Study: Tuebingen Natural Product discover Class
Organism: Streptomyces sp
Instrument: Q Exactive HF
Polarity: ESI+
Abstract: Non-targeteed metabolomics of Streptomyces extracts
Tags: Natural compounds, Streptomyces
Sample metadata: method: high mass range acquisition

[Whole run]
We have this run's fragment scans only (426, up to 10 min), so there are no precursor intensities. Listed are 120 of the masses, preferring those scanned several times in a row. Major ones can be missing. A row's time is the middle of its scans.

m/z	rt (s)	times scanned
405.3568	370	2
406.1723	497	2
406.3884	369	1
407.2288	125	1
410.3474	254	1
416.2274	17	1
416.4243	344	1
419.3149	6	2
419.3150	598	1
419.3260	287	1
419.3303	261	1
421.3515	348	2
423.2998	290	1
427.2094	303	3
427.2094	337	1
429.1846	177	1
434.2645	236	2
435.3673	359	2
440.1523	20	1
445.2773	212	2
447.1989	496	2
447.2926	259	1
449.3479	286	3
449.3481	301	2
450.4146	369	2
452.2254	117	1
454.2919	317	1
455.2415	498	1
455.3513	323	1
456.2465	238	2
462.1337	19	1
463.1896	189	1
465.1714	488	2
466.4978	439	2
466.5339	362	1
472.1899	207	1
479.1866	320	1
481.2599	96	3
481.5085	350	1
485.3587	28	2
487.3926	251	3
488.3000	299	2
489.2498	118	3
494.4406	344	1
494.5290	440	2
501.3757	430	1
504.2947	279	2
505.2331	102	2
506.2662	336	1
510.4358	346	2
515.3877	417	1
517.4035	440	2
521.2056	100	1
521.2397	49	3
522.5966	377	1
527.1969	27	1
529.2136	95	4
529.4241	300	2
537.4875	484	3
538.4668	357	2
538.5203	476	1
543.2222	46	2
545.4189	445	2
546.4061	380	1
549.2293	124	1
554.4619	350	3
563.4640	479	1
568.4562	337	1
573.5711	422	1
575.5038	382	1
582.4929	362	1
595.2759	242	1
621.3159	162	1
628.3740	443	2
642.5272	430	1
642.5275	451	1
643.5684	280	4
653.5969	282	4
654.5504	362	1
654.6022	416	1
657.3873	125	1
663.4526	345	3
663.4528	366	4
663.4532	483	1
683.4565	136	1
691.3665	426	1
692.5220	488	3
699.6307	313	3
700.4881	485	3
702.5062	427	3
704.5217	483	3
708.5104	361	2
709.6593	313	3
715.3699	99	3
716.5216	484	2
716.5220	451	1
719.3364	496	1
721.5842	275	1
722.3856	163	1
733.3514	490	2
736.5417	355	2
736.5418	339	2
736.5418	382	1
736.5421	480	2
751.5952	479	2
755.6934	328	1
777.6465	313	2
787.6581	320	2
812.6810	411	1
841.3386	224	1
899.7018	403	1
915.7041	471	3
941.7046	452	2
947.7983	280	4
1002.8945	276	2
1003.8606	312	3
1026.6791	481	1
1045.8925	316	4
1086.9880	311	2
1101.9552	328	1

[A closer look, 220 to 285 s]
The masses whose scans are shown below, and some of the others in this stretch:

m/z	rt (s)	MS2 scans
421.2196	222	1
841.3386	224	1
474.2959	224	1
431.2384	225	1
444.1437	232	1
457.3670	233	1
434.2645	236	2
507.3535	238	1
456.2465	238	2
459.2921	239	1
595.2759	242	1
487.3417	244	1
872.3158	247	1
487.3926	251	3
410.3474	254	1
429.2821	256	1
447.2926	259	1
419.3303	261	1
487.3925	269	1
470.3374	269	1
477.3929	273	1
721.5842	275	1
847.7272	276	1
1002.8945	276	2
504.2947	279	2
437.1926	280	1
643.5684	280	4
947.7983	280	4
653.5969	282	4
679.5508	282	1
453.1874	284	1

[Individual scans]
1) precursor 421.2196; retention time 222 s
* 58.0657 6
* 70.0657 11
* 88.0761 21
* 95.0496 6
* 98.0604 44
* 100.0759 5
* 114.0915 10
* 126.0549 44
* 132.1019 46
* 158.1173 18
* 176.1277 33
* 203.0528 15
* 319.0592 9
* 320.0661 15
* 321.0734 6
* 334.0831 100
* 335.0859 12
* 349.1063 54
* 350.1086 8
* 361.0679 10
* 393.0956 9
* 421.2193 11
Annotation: Fragments with one fitting formula: 158.1173 C8H16NO2+, 132.1019 C6H14NO2+, 126.0549 C6H8NO2+, 114.0915 C6H12NO+, 100.0759 C5H10NO+, 98.0604 C5H8NO+, 95.0496 C6H7O+, 88.0761 C4H10NO+, 70.0657 C4H8N+.

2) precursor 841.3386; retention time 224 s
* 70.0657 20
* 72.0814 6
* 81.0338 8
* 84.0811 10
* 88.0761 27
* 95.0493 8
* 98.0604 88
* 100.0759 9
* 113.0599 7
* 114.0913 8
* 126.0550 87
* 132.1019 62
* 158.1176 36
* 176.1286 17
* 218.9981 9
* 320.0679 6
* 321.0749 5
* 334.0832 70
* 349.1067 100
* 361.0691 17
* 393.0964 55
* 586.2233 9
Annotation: Ion C42H53N2O16+, likely [M+H]+ of C42H52N2O16; structure open. Class: Anthracyclines.
Peak formulas, by exact mass:
m/z 70.0657 C4H8N+
m/z 72.0814 C4H10N+
m/z 81.0338 C5H5O+
m/z 84.0811 C5H10N+
m/z 88.0761 C4H10NO+
m/z 95.0493 C6H7O+
m/z 98.0604 C5H8NO+
m/z 100.0759 C5H10NO+
m/z 113.0599 C6H9O2+
m/z 114.0913 C6H12NO+
m/z 126.0550 C6H8NO2+
m/z 132.1019 C6H14NO2+
m/z 158.1176 C8H16NO2+
m/z 176.1286 C8H18NO3+
m/z 334.0832 C20H14O5+•
m/z 349.1067 C21H17O5+
m/z 393.0964 C22H17O7+
Candidates for C42H52N2O16 [M+H]+, with the chance of each:
0.44 CCC1(O)CC(OC2CC(N(C)C)C(OC3CC(O)C(OC4OC(C)C(=O)C=C4N)C(C)O3)C(C)O2)c2c(cc3c(c2O)C(=O)c2c(O)ccc(O)c2C3=O)C1C(=O)OC
0.11 11-Hydroxy-aclacinomycin X, CCC1(O)CC(OC2CC(N(C)C)C(OC3CC(O)C(OC4OC(C)C(=O)C=C4N)C(C)O3)C(C)O2)c2c(O)c3c(c(O)c2C1C(=O)OC)C(=O)c1cccc(O)c1C3=O
0.45 none of these

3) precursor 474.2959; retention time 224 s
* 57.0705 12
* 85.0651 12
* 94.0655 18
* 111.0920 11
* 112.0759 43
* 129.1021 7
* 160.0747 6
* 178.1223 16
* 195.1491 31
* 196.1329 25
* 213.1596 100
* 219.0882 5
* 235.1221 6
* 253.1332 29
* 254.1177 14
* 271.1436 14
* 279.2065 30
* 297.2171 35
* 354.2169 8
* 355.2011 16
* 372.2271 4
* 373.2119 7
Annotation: Fragments with one fitting formula: 129.1021 C6H13N2O+, 112.0759 C6H10NO+, 111.0920 C6H11N2+, 94.0655 C6H8N+, 85.0651 C5H9O+. Ranked ion formulas (unconfirmed): C26H40N3O5+, score 0.38.

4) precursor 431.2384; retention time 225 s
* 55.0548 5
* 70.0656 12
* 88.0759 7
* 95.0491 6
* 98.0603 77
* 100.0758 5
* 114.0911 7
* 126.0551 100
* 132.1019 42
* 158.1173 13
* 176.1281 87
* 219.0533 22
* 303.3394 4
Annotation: Ranked ion formulas (unconfirmed): C20H35N2O8+, score 0.80. If C20H35N2O8+: peaks explained: 176.1281 C8H18NO3+, 158.1173 C8H16NO2+, 132.1019 C6H14NO2+, 126.0551 C6H8NO2+, 114.0911 C6H12NO+, 100.0758 C5H10NO+, 98.0603 C5H8NO+, 95.0491 C6H7O+, 88.0759 C4H10NO+, 70.0656 C4H8N+, 55.0548 C4H7+.

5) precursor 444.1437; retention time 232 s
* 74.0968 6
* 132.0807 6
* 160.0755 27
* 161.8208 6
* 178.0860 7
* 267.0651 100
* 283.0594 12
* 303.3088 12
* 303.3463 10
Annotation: Ranked ion formulas (unconfirmed): C26H22NO6+, score 0.72; C18H26N3O8S+, score 0.11. If right, neutral C26H21NO6, [M+H]+. If C26H22NO6+: fragments: 267.0651 C16H11O4+, 178.0860 C10H12NO2+, 160.0755 C10H10NO+, 132.0807 C9H10N+.

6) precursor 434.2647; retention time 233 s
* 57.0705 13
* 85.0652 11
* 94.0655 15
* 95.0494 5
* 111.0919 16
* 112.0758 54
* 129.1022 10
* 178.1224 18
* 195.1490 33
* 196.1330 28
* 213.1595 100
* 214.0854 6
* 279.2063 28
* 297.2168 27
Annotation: Ion C23H36N3O5+, likely [M+H]+ of C23H35N3O5; structure open.
Peak formulas, by exact mass:
m/z 57.0705 C4H9+
m/z 85.0652 C5H9O+
m/z 94.0655 C6H8N+
m/z 95.0494 C6H7O+
m/z 111.0919 C6H11N2+
m/z 112.0758 C6H10NO+
m/z 129.1022 C6H13N2O+
m/z 178.1224 C11H16NO+
m/z 195.1490 C11H19N2O+
m/z 196.1330 C11H18NO2+
m/z 213.1595 C11H21N2O2+
m/z 279.2063 C16H27N2O2+
m/z 297.2168 C16H29N2O3+

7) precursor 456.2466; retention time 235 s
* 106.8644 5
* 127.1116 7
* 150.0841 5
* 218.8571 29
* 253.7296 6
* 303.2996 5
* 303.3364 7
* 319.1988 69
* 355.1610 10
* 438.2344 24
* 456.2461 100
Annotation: Elutes with scan 6, and the two masses fit one molecule, C23H35N3O5, as [M+H]+ there and [M+Na]+ here. The ion is then C23H35N3NaO5+.
Peak formulas, by exact mass:
m/z 127.1116 C8H15O+
m/z 319.1988 C16H28N2NaO3+
m/z 456.2461 C23H35N3NaO5+ (precursor)

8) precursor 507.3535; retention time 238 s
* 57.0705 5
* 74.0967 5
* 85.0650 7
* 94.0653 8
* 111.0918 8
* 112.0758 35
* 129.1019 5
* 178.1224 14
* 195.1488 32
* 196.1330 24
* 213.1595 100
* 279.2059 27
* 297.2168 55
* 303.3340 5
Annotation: Fragments with one fitting formula: 129.1019 C6H13N2O+, 112.0758 C6H10NO+, 111.0918 C6H11N2+, 94.0653 C6H8N+, 85.0650 C5H9O+.

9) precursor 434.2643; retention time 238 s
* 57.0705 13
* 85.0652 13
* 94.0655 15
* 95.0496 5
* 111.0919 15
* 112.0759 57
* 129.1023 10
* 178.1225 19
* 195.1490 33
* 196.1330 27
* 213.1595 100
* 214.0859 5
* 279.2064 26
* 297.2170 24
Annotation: Ion C23H36N3O5+, likely [M+H]+ of C23H35N3O5; structure open.
Peak formulas, by exact mass:
m/z 57.0705 C4H9+
m/z 85.0652 C5H9O+
m/z 94.0655 C6H8N+
m/z 95.0496 C6H7O+
m/z 111.0919 C6H11N2+
m/z 112.0759 C6H10NO+
m/z 129.1023 C6H13N2O+
m/z 178.1225 C11H16NO+
m/z 195.1490 C11H19N2O+
m/z 196.1330 C11H18NO2+
m/z 213.1595 C11H21N2O2+
m/z 214.0859 C13H12NO2+
m/z 279.2064 C16H27N2O2+
m/z 297.2170 C16H29N2O3+

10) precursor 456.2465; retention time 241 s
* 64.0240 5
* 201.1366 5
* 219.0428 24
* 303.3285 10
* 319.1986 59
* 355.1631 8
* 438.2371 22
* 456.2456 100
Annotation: Comes out with scan 6, and together they fit one molecule, C23H35N3O5, as [M+H]+ there and [M+Na]+ here. That would make the ion C23H35N3NaO5+.

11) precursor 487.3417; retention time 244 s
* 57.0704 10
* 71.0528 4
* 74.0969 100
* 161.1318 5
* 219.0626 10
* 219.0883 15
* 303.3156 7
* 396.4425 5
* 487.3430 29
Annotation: Fragments with one fitting formula: 74.0969 C4H12N+, 57.0704 C4H9+.

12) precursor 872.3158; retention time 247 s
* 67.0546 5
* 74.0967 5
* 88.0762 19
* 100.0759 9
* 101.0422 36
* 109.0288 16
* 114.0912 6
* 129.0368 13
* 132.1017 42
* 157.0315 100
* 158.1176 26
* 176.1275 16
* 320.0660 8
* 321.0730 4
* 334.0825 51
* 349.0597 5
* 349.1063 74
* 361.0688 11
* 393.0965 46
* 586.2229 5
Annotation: Ion C43H54NO16S+, likely [M+H]+ of C43H53NO16S; structure open.
Peak formulas, by exact mass:
m/z 67.0546 C5H7+
m/z 74.0967 C4H12N+
m/z 88.0762 C4H10NO+
m/z 100.0759 C5H10NO+
m/z 101.0422 C5H9S+
m/z 109.0288 C6H5O2+
m/z 114.0912 C6H12NO+
m/z 129.0368 C6H9OS+
m/z 132.1017 C6H14NO2+
m/z 157.0315 C7H9O2S+
m/z 158.1176 C8H16NO2+
m/z 176.1275 C8H18NO3+
m/z 334.0825 C24H14S+•
m/z 349.0597 C13H17O9S+
m/z 361.0688 C25H13OS+
m/z 393.0965 C22H17O7+

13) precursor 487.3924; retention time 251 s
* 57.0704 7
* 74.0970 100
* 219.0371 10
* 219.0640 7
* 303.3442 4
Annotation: Fragments with one fitting formula: 74.0970 C4H12N+, 57.0704 C4H9+. Ranked ion formulas (unconfirmed): C27H55N2O3S+, score 0.23.

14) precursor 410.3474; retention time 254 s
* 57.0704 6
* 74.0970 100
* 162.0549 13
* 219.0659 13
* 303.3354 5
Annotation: Fragments with one fitting formula: 74.0970 C4H12N+, 57.0704 C4H9+.

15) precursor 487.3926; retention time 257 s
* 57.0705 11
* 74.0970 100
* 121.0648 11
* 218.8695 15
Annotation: Fragments with one fitting formula: 121.0648 C8H9O+, 74.0970 C4H12N+. Ranked ion formulas (unconfirmed): C27H55N2O3S+, score 0.16.

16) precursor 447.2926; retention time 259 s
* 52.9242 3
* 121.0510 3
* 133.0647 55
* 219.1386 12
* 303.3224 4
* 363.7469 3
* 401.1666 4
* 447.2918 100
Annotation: Fragments with one fitting formula: 133.0647 C9H9O+. Ranked ion formulas (unconfirmed): C21H44NaO8+, score 0.21.

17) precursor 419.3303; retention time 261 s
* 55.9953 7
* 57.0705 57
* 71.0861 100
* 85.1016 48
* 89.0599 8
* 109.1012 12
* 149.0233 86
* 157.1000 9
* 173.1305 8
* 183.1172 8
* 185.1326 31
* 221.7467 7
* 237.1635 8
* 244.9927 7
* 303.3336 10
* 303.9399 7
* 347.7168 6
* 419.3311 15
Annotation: Fragments with one fitting formula: 149.0233 C8H5O3+, 109.1012 C8H13+, 89.0599 C4H9O2+, 85.1016 C6H13+, 71.0861 C5H11+. Possible markers: 149.0233 (phthalate).

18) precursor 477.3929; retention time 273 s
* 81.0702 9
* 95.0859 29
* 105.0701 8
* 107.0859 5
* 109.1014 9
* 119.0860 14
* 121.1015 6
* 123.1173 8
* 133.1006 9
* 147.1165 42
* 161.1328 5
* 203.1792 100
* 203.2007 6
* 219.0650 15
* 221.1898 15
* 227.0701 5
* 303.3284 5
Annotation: The ion is C30H53O4+.
Peak formulas, by exact mass:
m/z 81.0702 C6H9+
m/z 95.0859 C7H11+
m/z 105.0701 C8H9+
m/z 107.0859 C8H11+
m/z 109.1014 C8H13+
m/z 119.0860 C9H11+
m/z 121.1015 C9H13+
m/z 123.1173 C9H15+
m/z 133.1006 C10H13+
m/z 147.1165 C11H15+
m/z 161.1328 C12H17+
m/z 203.1792 C15H23+
m/z 203.2007 C12H27O2+
m/z 221.1898 C15H25O+

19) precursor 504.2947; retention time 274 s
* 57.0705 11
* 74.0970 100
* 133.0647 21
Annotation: Fragments with one fitting formula: 133.0647 C9H9O+, 74.0970 C4H12N+. Ranked ion formulas (unconfirmed): C28H42NO7+, score 0.37.

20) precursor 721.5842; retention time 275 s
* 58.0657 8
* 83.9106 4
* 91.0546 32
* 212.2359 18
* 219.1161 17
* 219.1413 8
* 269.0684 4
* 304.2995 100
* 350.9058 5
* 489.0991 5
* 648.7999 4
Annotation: Fragments with one fitting formula: 91.0546 C7H7+, 58.0657 C3H8N+. Possible markers: 91.0546 (benzyl or tropylium).

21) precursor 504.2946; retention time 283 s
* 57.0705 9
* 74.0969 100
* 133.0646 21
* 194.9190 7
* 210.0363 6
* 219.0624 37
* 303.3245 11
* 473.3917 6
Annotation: Fragments with one fitting formula: 133.0646 C9H9O+, 74.0969 C4H12N+.

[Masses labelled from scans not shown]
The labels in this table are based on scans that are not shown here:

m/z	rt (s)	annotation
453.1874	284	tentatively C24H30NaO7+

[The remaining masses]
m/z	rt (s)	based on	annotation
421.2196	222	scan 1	unlabelled
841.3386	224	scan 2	probably C42H52N2O16 [M+H]+
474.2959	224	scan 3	unlabelled
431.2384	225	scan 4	unlabelled
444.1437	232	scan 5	unlabelled
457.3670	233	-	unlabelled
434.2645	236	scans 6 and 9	probably C23H35N3O5 [M+H]+
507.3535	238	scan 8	unlabelled
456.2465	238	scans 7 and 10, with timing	probably [M+Na]+ of the molecule that gives 434.2645 (C23H35N3O5)
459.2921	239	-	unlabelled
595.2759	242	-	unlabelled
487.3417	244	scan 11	unlabelled
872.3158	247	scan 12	probably C43H53NO16S [M+H]+
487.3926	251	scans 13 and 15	unlabelled
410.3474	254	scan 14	unlabelled
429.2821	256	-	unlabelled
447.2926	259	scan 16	unlabelled
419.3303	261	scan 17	unlabelled
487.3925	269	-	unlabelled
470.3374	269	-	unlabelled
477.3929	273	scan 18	C30H53O4+
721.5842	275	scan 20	unlabelled
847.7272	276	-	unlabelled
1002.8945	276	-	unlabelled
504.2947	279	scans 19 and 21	unlabelled
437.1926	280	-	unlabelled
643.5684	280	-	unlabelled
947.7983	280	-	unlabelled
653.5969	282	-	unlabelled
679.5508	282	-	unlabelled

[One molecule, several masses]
- At 236 s, 2 masses probably come from one molecule, C23H35N3O5: 434.2645 [M+H]+ and 456.2465 [M+Na]+.